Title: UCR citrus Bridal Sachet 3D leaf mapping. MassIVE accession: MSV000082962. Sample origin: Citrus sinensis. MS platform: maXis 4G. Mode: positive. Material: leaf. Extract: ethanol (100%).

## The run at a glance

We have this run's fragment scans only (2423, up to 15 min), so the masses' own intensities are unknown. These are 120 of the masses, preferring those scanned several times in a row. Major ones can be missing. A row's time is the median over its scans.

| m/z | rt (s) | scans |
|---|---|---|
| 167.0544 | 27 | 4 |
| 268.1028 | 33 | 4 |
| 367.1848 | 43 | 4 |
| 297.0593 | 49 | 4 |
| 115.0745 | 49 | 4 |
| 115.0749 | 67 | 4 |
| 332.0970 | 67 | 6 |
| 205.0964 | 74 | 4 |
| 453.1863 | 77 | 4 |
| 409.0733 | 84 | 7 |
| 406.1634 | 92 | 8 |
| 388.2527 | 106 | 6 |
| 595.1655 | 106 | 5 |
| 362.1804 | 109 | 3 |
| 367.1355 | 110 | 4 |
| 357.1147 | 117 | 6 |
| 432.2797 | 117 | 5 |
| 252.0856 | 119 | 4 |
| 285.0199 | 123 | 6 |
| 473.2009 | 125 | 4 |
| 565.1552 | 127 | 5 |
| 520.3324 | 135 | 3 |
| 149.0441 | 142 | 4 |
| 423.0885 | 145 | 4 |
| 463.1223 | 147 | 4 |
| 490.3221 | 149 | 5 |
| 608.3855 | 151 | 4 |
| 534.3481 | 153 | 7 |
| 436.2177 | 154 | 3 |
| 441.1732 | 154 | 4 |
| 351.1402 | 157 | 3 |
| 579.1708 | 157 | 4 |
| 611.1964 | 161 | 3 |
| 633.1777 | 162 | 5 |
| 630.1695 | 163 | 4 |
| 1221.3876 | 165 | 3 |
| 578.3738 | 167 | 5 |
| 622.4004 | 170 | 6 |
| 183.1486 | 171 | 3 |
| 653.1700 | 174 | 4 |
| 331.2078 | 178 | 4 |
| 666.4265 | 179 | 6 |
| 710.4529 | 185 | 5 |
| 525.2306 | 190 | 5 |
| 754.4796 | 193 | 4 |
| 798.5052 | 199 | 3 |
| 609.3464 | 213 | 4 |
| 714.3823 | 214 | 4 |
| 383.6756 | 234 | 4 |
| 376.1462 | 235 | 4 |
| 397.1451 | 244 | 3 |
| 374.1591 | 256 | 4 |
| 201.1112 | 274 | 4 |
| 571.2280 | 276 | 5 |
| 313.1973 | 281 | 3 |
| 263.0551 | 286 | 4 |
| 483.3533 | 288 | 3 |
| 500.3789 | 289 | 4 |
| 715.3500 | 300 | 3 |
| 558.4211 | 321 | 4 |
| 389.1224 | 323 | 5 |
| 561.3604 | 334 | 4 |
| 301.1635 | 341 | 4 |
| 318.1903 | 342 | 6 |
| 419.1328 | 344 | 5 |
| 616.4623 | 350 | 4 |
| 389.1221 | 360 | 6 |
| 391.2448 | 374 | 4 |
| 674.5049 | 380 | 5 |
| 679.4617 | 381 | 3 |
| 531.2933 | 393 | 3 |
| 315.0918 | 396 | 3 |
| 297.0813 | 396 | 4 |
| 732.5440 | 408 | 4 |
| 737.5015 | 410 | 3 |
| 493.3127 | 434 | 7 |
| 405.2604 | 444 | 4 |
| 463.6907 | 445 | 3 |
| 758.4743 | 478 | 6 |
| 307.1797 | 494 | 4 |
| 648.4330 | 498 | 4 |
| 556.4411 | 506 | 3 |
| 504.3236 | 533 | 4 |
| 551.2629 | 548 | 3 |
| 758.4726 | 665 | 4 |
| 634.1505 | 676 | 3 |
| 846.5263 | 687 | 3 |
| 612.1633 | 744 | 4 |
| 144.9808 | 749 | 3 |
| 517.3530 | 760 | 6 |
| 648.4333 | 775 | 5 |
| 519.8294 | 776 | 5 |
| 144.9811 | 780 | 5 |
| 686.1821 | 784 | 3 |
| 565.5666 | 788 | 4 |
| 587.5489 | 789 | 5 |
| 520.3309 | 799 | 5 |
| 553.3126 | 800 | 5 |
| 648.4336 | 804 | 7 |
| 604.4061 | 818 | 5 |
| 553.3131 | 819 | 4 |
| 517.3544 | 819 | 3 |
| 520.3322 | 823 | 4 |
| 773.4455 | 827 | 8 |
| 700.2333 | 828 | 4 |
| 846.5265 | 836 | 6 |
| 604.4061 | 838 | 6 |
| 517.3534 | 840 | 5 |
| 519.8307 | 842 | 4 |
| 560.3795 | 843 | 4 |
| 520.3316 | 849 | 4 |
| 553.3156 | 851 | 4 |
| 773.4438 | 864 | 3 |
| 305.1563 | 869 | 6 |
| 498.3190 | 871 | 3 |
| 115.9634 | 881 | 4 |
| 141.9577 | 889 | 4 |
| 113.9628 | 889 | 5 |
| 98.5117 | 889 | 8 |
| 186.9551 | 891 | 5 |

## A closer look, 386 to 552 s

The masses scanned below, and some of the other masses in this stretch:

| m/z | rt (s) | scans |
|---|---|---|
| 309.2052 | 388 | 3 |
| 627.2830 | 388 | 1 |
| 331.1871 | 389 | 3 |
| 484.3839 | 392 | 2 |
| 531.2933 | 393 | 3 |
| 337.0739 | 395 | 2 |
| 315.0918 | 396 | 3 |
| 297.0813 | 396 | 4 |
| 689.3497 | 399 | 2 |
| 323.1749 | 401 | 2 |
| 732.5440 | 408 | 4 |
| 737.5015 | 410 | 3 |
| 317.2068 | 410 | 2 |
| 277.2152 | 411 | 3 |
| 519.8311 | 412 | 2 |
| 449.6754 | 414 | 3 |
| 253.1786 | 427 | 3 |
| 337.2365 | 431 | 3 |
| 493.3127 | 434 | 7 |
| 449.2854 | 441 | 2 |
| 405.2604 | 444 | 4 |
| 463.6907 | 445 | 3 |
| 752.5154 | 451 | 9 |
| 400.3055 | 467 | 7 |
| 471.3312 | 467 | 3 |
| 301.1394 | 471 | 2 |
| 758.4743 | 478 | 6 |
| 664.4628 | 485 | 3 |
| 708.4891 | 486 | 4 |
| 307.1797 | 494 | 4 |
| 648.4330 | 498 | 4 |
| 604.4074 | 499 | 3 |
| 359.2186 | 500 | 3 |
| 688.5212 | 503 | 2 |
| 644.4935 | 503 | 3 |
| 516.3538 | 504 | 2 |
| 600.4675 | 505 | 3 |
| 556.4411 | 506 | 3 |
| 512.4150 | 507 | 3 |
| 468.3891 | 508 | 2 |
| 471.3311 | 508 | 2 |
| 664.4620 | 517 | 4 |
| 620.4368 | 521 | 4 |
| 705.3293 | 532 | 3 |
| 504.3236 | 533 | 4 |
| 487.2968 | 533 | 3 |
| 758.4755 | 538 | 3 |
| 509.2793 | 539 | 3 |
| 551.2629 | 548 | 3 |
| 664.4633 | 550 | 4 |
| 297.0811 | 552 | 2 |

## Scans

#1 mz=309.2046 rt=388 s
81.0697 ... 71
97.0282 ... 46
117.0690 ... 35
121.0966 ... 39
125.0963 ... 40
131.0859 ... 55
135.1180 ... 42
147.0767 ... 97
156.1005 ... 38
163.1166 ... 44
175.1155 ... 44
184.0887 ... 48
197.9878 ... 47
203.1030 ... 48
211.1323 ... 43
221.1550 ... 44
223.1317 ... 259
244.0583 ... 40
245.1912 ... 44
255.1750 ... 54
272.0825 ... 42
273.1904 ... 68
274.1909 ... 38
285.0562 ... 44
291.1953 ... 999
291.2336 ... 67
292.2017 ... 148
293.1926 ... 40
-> Best ion formula, uncertain: C18H29O4+.
Assigned peaks: 81.0697 = C6H9+ | 97.0282 = C5H5O2+ | 125.0963 = C8H13O+ | 131.0859 = C10H11+ | 211.1323 = C12H19O3+ | 223.1317 = C13H19O3+ | 245.1912 = C17H25O+ | 255.1750 = C18H23O+ | 291.1953 = C18H27O3+

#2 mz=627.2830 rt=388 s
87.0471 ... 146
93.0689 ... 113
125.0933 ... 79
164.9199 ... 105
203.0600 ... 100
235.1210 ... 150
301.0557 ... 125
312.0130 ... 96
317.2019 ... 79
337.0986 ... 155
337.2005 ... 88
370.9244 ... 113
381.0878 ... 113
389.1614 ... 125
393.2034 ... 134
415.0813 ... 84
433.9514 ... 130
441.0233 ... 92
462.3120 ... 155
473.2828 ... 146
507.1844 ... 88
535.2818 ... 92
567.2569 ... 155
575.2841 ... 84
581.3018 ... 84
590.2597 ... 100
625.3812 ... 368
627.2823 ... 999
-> Best ion formula, uncertain: C35H39N4O7+. This spectrum alone may not be enough to confirm it.
Assigned peaks: 93.0689 = C7H9+ | 235.1210 = C16H15N2+ | 301.0557 = C13H9N4O5+ | 317.2019 = C22H25N2+ | 381.0878 = C23H13N2O4+ | 415.0813 = C24H15O7+ | 507.1844 = C26H27N4O7+ | 567.2569 = C33H35N4O5+ | 627.2823 = C35H39N4O7+ (precursor)

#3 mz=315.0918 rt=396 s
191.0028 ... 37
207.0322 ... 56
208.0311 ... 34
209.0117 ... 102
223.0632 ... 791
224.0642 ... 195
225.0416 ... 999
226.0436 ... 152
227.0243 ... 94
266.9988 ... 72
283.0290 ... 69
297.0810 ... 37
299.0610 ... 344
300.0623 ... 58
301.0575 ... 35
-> Reads as siloxane background ion.

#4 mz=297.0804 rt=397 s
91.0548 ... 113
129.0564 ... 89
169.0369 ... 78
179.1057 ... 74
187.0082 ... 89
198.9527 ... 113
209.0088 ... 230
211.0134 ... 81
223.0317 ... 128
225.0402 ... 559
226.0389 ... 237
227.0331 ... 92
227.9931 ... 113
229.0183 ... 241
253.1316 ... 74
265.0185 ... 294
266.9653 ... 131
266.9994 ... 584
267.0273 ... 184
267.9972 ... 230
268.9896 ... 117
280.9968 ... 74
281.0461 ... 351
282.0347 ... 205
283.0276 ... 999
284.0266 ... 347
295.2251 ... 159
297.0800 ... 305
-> Neutral losses: C5H8 to 229.0183. Fragments with one fitting formula: 91.0548 C7H7+.

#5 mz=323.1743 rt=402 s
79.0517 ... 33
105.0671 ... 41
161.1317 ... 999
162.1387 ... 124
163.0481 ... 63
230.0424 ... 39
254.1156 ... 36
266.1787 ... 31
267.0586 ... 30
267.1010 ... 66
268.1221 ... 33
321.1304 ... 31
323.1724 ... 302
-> Likely formula C20H22N2O2 ([M+H]+, ion C20H23N2O2+).
Assigned peaks: 161.1317 = C12H17+ | 163.0481 = C8H7N2O2+ | 323.1724 = C20H23N2O2+ (precursor)
Possible structures for C20H22N2O2 [M+H]+ (probability): 0.10 4-[2-(4-tert-butylphenyl)ethoxy]-1H-quinazolin-2-one, CC(C)(C)c1ccc(CCOc2nc(=O)[nH]c3ccccc23)cc1 | 0.05 CC(C)(C)c1ccc(CCOc2ncnc3cc(O)ccc23)cc1 (in silico) | 0.03 CC(C)(C)c1ccc(CCn2c(=O)[nH]c3ccccc3c2=O)cc1 (in silico) | 0.82 other

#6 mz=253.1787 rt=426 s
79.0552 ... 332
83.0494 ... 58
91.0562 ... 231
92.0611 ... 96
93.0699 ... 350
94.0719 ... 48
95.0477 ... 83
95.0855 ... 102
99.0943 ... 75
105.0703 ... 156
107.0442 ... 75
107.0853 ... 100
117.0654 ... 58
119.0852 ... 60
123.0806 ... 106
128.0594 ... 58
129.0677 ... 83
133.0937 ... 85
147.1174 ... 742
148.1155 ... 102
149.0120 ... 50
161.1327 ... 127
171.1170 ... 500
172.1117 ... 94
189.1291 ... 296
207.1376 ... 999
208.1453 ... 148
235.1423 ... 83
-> Ion formula C15H25O3+; adduct and structure open.
Assigned peaks: 79.0552 = C6H7+ | 83.0494 = C5H7O+ | 93.0699 = C7H9+ | 95.0477 = C6H7O+ | 95.0855 = C7H11+ | 105.0703 = C8H9+ | 107.0853 = C8H11+ | 119.0852 = C9H11+ | 123.0806 = C8H11O+ | 147.1174 = C11H15+ | 161.1327 = C12H17+ | 171.1170 = C13H15+ | 207.1376 = C13H19O2+

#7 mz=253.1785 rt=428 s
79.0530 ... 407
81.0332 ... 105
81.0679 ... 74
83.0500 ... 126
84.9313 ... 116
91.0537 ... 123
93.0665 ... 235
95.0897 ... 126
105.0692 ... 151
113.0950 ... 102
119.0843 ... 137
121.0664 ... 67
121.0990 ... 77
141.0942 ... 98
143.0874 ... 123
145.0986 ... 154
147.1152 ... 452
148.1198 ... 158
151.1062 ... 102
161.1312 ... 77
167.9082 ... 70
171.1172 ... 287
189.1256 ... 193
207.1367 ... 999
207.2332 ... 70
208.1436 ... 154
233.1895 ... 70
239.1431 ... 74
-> Ion formula C15H25O3+; adduct and structure open.
Assigned peaks: 79.0530 = C6H7+ | 81.0332 = C5H5O+ | 83.0500 = C5H7O+ | 91.0537 = C7H7+ | 105.0692 = C8H9+ | 113.0950 = C7H13O+ | 119.0843 = C9H11+ | 147.1152 = C11H15+ | 161.1312 = C12H17+ | 171.1172 = C13H15+ | 189.1256 = C13H17O+ | 207.1367 = C13H19O2+

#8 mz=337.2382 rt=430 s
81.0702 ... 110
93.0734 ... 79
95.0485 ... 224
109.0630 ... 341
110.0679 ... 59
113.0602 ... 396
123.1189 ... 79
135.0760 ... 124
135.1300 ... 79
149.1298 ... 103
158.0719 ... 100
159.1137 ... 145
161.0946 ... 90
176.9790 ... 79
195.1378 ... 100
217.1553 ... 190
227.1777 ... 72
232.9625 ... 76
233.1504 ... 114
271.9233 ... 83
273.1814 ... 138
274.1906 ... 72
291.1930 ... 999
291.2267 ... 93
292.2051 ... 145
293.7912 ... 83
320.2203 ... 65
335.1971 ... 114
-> Ion formula C20H33O4+; adduct and structure open.
Assigned peaks: 81.0702 = C6H9+ | 95.0485 = C6H7O+ | 109.0630 = C7H9O+ | 113.0602 = C6H9O2+ | 161.0946 = C11H13O+ | 195.1378 = C12H19O2+ | 227.1777 = C17H23+ | 273.1814 = C18H25O2+ | 291.1930 = C18H27O3+

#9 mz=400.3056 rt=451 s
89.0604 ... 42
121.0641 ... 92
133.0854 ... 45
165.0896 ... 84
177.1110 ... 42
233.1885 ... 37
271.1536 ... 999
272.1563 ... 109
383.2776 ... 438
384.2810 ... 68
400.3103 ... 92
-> Ion formula C22H42NO5+; adduct and structure open. Likely class: Benzene and substituted derivatives.
Assigned peaks: 121.0641 = C8H9O+ | 165.0896 = C10H13O2+ | 271.1536 = C14H23O5+ | 383.2776 = C22H39O5+

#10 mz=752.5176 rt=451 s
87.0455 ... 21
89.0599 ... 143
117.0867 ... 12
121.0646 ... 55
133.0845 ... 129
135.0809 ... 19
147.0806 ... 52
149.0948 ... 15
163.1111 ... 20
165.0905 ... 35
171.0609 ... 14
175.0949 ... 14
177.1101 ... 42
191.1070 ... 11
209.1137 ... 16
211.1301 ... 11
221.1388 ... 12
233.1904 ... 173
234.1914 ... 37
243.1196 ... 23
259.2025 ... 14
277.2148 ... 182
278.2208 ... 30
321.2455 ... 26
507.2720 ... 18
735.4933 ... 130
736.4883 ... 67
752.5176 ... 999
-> Ion formula C38H74NO13+; adduct and structure open.
Assigned peaks: 89.0599 = C4H9O2+ | 121.0646 = C8H9O+ | 133.0845 = C6H13O3+ | 135.0809 = C9H11O+ | 147.0806 = C10H11O+ | 149.0948 = C10H13O+ | 163.1111 = C11H15O+ | 165.0905 = C10H13O2+ | 175.0949 = C8H15O4+ | 177.1101 = C8H17O4+ | 191.1070 = C12H15O2+ | 211.1301 = C12H19O3+ | 221.1388 = C10H21O5+ | 233.1904 = C16H25O+ | 243.1196 = C12H19O5+ | 259.2025 = C18H27O+ | 277.2148 = C18H29O2+ | 735.4933 = C38H71O13+ | 736.4883 = C37H70NO13+ | 752.5176 = C38H74NO13+ (precursor)

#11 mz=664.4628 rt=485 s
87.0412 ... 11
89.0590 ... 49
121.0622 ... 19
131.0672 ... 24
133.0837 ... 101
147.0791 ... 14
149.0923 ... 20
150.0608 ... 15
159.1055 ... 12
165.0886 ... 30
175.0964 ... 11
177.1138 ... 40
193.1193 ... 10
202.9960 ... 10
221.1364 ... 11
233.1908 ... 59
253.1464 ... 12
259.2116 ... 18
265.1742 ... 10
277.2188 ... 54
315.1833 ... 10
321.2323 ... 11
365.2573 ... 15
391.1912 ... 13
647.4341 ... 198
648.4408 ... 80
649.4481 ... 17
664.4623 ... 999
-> Ion formula C34H66NO11+; adduct and structure open. Likely class: Benzene and substituted derivatives.
Assigned peaks: 89.0590 = C4H9O2+ | 147.0791 = C10H11O+ | 175.0964 = C8H15O4+ | 221.1364 = C10H21O5+ | 233.1908 = C16H25O+ | 391.1912 = C18H31O9+ | 647.4341 = C34H63O11+ | 664.4623 = C34H66NO11+ (precursor)

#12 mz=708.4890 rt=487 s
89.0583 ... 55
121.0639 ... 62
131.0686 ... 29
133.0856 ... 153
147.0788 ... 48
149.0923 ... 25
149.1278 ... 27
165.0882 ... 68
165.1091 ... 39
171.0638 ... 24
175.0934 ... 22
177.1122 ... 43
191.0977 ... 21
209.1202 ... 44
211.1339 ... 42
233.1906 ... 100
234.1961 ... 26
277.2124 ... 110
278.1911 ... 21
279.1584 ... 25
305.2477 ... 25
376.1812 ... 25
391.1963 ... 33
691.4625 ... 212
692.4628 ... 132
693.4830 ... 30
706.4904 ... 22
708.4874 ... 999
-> Ion formula C36H70NO12+; adduct and structure open.
Assigned peaks: 89.0583 = C4H9O2+ | 121.0639 = C8H9O+ | 131.0686 = C6H11O3+ | 133.0856 = C6H13O3+ | 147.0788 = C10H11O+ | 171.0638 = C8H11O4+ | 177.1122 = C8H17O4+ | 211.1339 = C12H19O3+ | 233.1906 = C16H25O+ | 278.1911 = C20H24N+ | 279.1584 = C16H23O4+ | 305.2477 = C20H33O2+ | 376.1812 = C13H30NO11+ | 391.1963 = C18H31O9+ | 691.4625 = C36H67O12+ | 708.4874 = C36H70NO12+ (precursor)

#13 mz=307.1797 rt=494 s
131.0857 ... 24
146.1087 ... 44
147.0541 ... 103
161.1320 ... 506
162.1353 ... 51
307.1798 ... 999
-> Fenazaquin, C20H22N2O, [M+H]+, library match (level 2). SMILES CC(C)(C)c1ccc(CCOc2ncnc3ccccc23)cc1.
Assigned peaks: 131.0857 = C10H11+ | 147.0541 = C8H7N2O+ (piece *Oc1ncnc2ccccc12) | 161.1320 = C12H17+ (piece *CCc1ccc(C(C)(C)C)cc1) | 307.1798 = C20H23N2O+ (precursor)

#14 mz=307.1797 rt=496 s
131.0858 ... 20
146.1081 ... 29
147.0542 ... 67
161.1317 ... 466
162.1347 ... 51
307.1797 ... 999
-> Ion formula C20H23N2O+; adduct and structure open.
Assigned peaks: 131.0858 = C10H11+ | 147.0542 = C8H7N2O+ | 161.1317 = C12H17+ | 307.1797 = C20H23N2O+ (precursor)

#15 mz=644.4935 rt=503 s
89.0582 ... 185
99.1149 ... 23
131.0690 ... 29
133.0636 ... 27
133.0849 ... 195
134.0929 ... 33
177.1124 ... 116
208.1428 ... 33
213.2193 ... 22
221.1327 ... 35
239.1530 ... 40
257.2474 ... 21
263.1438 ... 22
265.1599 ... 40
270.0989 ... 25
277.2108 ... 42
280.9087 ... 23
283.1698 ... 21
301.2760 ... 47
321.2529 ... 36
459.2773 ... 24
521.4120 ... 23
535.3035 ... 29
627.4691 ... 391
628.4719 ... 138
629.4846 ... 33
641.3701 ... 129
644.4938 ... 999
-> Likely formula C32H66O11 ([M+NH4]+, ion C32H70NO11+). Likely class: Organooxygen compounds.
Assigned peaks: 89.0582 = C4H9O2+ | 99.1149 = C7H15+ | 131.0690 = C6H11O3+ | 133.0636 = C9H9O+ | 133.0849 = C6H13O3+ | 177.1124 = C8H17O4+ | 213.2193 = C14H29O+ | 221.1327 = C17H17+ | 257.2474 = C16H33O2+ | 263.1438 = C19H19O+ | 265.1599 = C19H21O+ | 283.1698 = C19H23O2+ | 459.2773 = C20H43O11+ | 627.4691 = C32H67O11+ | 644.4938 = C32H70NO11+ (precursor)
Possible structures for C32H66O11 [M+NH4]+ (probability): 0.51 CCCCCCCCCCCCOCCOCCOCCOCCOCCOCCOCCOCCOCCOCCO | 0.49 other

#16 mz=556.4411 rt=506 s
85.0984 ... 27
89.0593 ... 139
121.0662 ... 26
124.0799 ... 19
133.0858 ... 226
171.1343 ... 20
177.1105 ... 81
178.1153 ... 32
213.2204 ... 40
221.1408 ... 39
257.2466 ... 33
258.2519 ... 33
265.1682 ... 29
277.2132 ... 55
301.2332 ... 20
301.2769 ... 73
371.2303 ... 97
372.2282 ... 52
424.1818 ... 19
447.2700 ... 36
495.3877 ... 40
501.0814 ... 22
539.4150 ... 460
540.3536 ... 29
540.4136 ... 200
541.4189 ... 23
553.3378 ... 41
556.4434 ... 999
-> Ion formula C28H62NO9+; adduct and structure open.
Assigned peaks: 89.0593 = C4H9O2+ | 133.0858 = C6H13O3+ | 177.1105 = C8H17O4+ | 213.2204 = C14H29O+ | 257.2466 = C16H33O2+ | 277.2132 = C18H29O2+ | 495.3877 = C26H55O8+ | 539.4150 = C28H59O9+ | 540.4136 = C27H58NO9+ | 556.4434 = C28H62NO9+ (precursor)

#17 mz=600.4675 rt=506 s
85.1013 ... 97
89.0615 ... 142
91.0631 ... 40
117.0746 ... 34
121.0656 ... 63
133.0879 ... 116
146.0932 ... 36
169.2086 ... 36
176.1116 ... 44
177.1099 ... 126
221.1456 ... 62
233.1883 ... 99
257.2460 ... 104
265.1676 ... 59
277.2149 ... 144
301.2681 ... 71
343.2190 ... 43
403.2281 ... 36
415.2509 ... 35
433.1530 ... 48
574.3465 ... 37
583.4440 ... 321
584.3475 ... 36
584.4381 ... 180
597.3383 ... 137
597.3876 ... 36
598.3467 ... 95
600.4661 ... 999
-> Ion formula C30H66NO10+; adduct and structure open.
Assigned peaks: 85.1013 = C6H13+ | 121.0656 = C8H9O+ | 177.1099 = C8H17O4+ | 233.1883 = C16H25O+ | 257.2460 = C16H33O2+ | 277.2149 = C18H29O2+ | 415.2509 = C18H39O10+ | 583.4440 = C30H63O10+ | 584.4381 = C29H62NO10+ | 600.4661 = C30H66NO10+ (precursor)

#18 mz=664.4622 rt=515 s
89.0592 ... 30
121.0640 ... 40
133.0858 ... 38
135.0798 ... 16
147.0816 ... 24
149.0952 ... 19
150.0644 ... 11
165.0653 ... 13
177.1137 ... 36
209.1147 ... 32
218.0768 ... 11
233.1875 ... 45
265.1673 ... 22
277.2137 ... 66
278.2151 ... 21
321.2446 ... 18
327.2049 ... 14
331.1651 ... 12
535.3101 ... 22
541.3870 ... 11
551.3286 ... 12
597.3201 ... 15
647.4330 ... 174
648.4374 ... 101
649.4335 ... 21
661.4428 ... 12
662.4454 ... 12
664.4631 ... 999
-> Ion formula C34H66NO11+; adduct and structure open.
Assigned peaks: 89.0592 = C4H9O2+ | 121.0640 = C8H9O+ | 133.0858 = C6H13O3+ | 135.0798 = C9H11O+ | 149.0952 = C10H13O+ | 209.1147 = C12H17O3+ | 233.1875 = C16H25O+ | 277.2137 = C18H29O2+ | 331.1651 = C23H23O2+ | 535.3101 = C26H47O11+ | 647.4330 = C34H63O11+ | 664.4631 = C34H66NO11+ (precursor)

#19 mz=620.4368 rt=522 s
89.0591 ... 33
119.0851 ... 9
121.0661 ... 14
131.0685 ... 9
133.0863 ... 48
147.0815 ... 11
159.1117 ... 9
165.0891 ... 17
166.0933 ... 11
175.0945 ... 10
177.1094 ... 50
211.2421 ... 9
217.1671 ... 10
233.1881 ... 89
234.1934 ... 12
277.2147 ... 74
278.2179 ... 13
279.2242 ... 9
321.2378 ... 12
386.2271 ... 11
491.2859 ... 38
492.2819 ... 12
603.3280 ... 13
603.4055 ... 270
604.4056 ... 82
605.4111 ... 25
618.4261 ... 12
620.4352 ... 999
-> Ion formula C32H62NO10+; adduct and structure open. Likely class: Benzene and substituted derivatives.
Assigned peaks: 89.0591 = C4H9O2+ | 133.0863 = C6H13O3+ | 147.0815 = C10H11O+ | 165.0891 = C10H13O2+ | 233.1881 = C16H25O+ | 277.2147 = C18H29O2+ | 491.2859 = C24H43O10+ | 492.2819 = C23H42NO10+ | 603.4055 = C32H59O10+ | 604.4056 = C31H58NO10+ | 620.4352 = C32H62NO10+ (precursor)

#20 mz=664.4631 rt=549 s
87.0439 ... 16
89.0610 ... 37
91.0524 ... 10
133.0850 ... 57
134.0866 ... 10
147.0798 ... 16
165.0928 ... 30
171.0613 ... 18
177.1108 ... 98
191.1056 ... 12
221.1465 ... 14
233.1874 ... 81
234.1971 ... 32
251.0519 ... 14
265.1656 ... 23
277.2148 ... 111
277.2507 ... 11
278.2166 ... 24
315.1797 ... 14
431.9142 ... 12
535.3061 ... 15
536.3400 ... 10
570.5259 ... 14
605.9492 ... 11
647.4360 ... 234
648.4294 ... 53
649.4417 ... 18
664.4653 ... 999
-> Ion formula C34H66NO11+; adduct and structure open. Likely class: Benzene and substituted derivatives.
Assigned peaks: 87.0439 = C4H7O2+ | 91.0524 = C7H7+ | 133.0850 = C6H13O3+ | 147.0798 = C10H11O+ | 177.1108 = C8H17O4+ | 191.1056 = C12H15O2+ | 233.1874 = C16H25O+ | 251.0519 = C12H11O6+ | 277.2148 = C18H29O2+ | 277.2507 = C19H33O+ | 315.1797 = C16H27O6+ | 535.3061 = C26H47O11+ | 536.3400 = C26H50NO10+ | 647.4360 = C34H63O11+ | 648.4294 = C33H62NO11+ | 664.4653 = C34H66NO11+ (precursor)

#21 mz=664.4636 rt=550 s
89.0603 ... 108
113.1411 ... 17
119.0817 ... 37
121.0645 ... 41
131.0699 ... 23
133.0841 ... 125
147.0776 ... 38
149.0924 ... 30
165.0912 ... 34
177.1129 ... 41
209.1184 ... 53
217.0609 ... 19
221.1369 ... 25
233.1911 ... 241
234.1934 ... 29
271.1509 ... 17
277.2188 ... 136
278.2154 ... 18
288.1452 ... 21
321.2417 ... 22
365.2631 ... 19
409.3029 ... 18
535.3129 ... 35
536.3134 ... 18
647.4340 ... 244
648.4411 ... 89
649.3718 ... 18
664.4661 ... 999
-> Ion formula C34H66NO11+; adduct and structure open. Likely class: Benzene and substituted derivatives.
Assigned peaks: 89.0603 = C4H9O2+ | 121.0645 = C8H9O+ | 131.0699 = C6H11O3+ | 133.0841 = C6H13O3+ | 165.0912 = C10H13O2+ | 177.1129 = C8H17O4+ | 221.1369 = C10H21O5+ | 233.1911 = C16H25O+ | 271.1509 = C14H23O5+ | 288.1452 = C13H22NO6+ | 321.2417 = C20H33O3+ | 535.3129 = C26H47O11+ | 647.4340 = C34H63O11+ | 664.4661 = C34H66NO11+ (precursor)

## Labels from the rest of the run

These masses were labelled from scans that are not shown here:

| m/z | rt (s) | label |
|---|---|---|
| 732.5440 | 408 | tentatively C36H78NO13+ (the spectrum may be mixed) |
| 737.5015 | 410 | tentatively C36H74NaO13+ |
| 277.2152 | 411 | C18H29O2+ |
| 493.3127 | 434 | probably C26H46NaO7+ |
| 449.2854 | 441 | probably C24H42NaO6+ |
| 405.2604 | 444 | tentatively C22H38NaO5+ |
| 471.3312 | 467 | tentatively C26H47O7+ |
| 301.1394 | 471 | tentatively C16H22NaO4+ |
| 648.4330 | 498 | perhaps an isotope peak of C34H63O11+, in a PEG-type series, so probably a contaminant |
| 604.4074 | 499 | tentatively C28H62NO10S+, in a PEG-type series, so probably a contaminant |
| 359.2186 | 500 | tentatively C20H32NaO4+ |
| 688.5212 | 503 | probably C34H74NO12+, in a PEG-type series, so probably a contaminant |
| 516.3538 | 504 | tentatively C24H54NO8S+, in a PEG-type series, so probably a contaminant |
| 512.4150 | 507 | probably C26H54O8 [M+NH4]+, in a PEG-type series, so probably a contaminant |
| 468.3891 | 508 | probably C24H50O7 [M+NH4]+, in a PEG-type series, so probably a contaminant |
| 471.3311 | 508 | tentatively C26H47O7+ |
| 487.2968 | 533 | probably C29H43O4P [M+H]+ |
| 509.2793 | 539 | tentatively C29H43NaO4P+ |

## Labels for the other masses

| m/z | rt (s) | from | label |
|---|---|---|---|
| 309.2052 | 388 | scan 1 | tentatively C18H29O4+ |
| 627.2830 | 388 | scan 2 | tentatively C35H39N4O7+ |
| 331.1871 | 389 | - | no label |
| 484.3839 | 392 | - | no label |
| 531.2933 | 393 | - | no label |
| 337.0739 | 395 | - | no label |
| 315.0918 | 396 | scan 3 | probably a siloxane background ion |
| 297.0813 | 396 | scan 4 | no label |
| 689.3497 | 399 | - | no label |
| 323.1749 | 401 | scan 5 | probably C20H22N2O2 [M+H]+ |
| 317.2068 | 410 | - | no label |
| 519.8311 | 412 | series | probably an ethoxylated polymer, one of a series 44.026 Da apart in neutral mass |
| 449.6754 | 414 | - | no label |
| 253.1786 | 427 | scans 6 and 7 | C15H25O3+ |
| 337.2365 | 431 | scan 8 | C20H33O4+ |
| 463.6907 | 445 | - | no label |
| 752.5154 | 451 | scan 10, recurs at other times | C38H74NO13+ (perhaps background, or a peak's tail) |
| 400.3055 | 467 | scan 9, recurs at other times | C22H42NO5+ (perhaps background, or a peak's tail) |
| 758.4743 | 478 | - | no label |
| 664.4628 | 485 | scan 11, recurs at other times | C34H66NO11+ (perhaps background, or a peak's tail) |
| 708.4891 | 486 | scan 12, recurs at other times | C36H70NO12+ (perhaps background, or a peak's tail) |
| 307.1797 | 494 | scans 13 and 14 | putatively Fenazaquin, C20H22N2O [M+H]+ |
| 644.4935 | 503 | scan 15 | probably C32H66O11 [M+NH4]+, in a PEG-type series, so probably a contaminant |
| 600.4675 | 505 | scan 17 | C30H66NO10+, in a PEG-type series, so probably a contaminant |
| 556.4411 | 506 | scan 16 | C28H62NO9+, in a PEG-type series, so probably a contaminant |
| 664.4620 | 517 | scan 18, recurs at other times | C34H66NO11+ (perhaps background, or a peak's tail) |
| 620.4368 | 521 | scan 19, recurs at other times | C32H62NO10+ (perhaps background, or a peak's tail) |
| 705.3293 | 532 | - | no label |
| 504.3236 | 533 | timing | probably [M+NH4]+ of the molecule that gives 487.2968 (C29H43O4P) |
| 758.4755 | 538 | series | probably an ethoxylated polymer, one of a series 44.026 Da apart in neutral mass |
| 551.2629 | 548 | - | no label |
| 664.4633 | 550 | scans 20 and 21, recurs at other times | C34H66NO11+ (perhaps background, or a peak's tail) |
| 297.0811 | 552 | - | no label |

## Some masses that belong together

- At 533 s, 2 masses probably come from one molecule, C29H43O4P: 487.2968 [M+H]+ and 504.3236 [M+NH4]+.